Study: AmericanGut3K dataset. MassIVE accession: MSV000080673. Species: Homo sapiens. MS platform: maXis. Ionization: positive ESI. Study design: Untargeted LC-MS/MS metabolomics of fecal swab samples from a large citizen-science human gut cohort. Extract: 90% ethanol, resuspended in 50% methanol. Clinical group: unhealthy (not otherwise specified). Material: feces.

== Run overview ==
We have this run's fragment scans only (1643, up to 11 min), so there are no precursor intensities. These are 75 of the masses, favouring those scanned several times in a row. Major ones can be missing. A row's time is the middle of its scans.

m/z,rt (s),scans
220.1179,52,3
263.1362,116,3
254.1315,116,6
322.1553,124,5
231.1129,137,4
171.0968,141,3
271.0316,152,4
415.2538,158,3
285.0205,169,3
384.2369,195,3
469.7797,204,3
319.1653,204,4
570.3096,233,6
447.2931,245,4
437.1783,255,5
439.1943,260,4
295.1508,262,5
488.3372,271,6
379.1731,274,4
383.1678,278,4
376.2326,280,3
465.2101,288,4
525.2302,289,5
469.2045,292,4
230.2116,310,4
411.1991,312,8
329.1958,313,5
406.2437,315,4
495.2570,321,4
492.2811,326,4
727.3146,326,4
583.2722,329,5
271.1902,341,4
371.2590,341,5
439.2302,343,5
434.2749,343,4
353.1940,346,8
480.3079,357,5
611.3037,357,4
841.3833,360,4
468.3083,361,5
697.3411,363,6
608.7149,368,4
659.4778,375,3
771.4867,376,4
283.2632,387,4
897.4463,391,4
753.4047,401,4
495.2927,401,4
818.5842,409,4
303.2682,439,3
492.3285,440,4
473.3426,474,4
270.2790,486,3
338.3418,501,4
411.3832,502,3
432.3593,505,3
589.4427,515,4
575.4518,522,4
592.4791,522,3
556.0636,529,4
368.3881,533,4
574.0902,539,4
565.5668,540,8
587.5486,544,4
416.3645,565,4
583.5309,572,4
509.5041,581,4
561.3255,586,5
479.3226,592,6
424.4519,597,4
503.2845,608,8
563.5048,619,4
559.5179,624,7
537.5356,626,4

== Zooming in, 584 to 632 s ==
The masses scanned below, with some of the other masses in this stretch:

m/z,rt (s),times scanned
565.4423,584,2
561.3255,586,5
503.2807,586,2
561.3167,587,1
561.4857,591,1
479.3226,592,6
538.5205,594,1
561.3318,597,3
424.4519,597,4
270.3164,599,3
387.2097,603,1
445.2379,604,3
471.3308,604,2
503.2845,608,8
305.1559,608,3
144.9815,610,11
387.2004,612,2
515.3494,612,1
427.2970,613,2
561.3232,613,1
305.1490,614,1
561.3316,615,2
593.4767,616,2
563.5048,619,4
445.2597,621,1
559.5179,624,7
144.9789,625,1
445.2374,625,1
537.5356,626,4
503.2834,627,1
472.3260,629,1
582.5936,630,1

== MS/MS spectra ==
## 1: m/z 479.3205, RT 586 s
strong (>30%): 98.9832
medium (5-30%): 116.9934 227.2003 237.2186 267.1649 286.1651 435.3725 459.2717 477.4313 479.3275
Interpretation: Ion formula probably C28H47O4S+. This scan alone may not settle the call. Some main peaks are unassigned, so the spectrum may be mixed.

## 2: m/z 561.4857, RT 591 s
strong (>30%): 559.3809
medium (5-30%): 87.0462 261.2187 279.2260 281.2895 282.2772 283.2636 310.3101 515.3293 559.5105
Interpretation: Ion formula probably C36H65O4+. This scan alone may not settle the call.

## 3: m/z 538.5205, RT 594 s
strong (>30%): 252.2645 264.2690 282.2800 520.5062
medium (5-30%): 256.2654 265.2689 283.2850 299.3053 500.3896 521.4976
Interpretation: Cer 18:1;O2/16:0, C34H67NO3, [M+H]+; ceramide by its class-specific fragments. Double-bond positions are not determined.
Annotated peaks: 520.5062 C34H66NO2+ (loss of H2O); 264.2690 C18H34N+

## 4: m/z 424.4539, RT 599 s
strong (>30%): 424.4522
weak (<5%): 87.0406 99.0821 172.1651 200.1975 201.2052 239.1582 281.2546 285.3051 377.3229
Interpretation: Ion formula probably C28H58NO+. This scan alone may not settle the call.

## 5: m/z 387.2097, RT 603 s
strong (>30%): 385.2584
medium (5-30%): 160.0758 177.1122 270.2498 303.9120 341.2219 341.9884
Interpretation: Ion formula probably C22H31N2O2S+.

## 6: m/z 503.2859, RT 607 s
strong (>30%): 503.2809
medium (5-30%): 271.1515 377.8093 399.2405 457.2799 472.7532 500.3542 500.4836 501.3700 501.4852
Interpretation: Tentatively Probestin, CC(C)CC(NC(=O)C(O)C(N)Cc1ccccc1)C(=O)N1CCCC1C(=O)N1CCCC1C(=O)O or a related isomer (C26H38N4O6, [M+H]+).

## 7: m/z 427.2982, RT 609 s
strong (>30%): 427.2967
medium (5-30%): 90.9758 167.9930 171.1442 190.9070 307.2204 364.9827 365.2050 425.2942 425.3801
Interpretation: Ion formula probably C23H43N2O3S+. This scan alone may not settle the call.

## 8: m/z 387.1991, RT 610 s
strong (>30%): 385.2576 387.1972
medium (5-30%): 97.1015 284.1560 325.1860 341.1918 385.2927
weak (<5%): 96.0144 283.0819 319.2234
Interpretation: Neutral losses: CH2O2 to 341.1918. By mass alone: 97.1015 C7H13+. No confident formula. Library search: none.

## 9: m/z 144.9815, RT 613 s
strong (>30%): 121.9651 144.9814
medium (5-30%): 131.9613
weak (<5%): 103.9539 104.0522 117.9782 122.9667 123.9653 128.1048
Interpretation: Likely inorganic or metal-containing ion.

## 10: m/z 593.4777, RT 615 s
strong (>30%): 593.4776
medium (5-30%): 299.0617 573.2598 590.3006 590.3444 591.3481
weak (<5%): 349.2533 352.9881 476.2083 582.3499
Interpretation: Ion formula probably C36H65O6+. This scan alone may not settle the call.

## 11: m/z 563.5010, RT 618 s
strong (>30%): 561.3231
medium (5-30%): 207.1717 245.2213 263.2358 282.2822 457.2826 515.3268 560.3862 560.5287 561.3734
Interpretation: Composition C36H67O4+; not identified further. This scan alone may not settle the call. Some main peaks are unassigned, so the spectrum may be mixed.

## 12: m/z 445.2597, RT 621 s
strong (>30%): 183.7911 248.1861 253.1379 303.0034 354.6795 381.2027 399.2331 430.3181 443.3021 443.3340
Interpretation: Ion formula probably C27H33N4O2+. This scan alone may not settle the call.

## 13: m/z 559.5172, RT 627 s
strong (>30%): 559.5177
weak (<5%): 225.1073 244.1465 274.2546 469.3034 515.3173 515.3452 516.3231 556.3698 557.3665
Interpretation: Ion formula probably C34H68N2NaO2+. Another ion of the same compound would help confirm this.

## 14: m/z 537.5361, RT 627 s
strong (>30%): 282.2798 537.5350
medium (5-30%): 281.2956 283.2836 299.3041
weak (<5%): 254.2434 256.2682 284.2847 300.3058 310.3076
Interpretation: Tentatively N-[2-(hexadecanoylamino)ethyl]hexadecanamide, CCCCCCCCCCCCCCCC(=O)NCCNC(=O)CCCCCCCCCCCCCCC or a related isomer (C34H68N2O2, [M+H]+). Class: Fatty Acyls.
Annotated peaks: 537.5350 C34H69N2O2+ precursor; 299.3041 C18H39N2O+; 282.2798 C18H36NO+; 281.2956 C18H37N2+

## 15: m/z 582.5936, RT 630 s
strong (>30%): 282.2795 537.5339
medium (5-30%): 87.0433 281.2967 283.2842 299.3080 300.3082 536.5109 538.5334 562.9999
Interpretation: Ion formula probably C36H76N3O2+. This scan alone may not settle the call.
Annotated peaks: 537.5339 C34H69N2O2+ (loss of C2H7N); 282.2795 C18H36NO+; 87.0433 C4H7O2+
Chance of each structure for C36H72N2O2 [M+NH4]+: N-[2-(hexadecanoylamino)ethyl]octadecanamide, CCCCCCCCCCCCCCCCCC(=O)NCCNC(=O)CCCCCCCCCCCCCCC (0.30); other (0.70)

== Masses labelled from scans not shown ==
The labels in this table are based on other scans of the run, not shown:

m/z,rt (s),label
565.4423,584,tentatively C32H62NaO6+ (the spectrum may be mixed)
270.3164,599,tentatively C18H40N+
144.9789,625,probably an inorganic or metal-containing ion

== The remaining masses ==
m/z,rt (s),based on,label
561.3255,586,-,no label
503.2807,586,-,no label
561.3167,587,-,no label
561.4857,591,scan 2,tentatively C36H65O4+
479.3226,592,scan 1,tentatively C28H47O4S+ (the spectrum may be mixed)
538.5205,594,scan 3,"Cer 18:1;O2/16:0, C34H67NO3 [M+H]+"
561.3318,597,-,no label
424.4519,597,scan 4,tentatively C28H58NO+
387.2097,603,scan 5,tentatively C22H31N2O2S+
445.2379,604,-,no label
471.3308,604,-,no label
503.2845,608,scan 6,"tentatively Probestin or an isomer, C26H38N4O6 [M+H]+"
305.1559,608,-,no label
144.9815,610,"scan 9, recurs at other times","probably an inorganic or metal-containing ion (perhaps background, or a peak's tail)"
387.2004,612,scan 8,no label
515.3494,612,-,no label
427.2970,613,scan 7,tentatively C23H43N2O3S+
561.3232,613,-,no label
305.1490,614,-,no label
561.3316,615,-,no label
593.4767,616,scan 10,tentatively C36H65O6+
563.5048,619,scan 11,probably C36H67O4+ (the spectrum may be mixed)
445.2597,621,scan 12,tentatively C27H33N4O2+
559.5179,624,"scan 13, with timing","probably [M+Na]+ of the molecule that gives 537.5356 (tentatively N-[2-(hexadecanoylamino)ethyl]hexadecanamide or an isomer), usually a lab contaminant"
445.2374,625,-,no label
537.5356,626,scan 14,"tentatively N-[2-(hexadecanoylamino)ethyl]hexadecanamide or an isomer, C34H68N2O2 [M+H]+, usually a lab contaminant"
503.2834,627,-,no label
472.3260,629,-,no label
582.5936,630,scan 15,tentatively C36H76N3O2+

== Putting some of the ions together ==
- At 626 s, 2 masses probably come from one molecule, tentatively N-[2-(hexadecanoylamino)ethyl]hexadecanamide or an isomer (C34H68N2O2), usually a lab contaminant: 537.5356 [M+H]+ and 559.5179 [M+Na]+.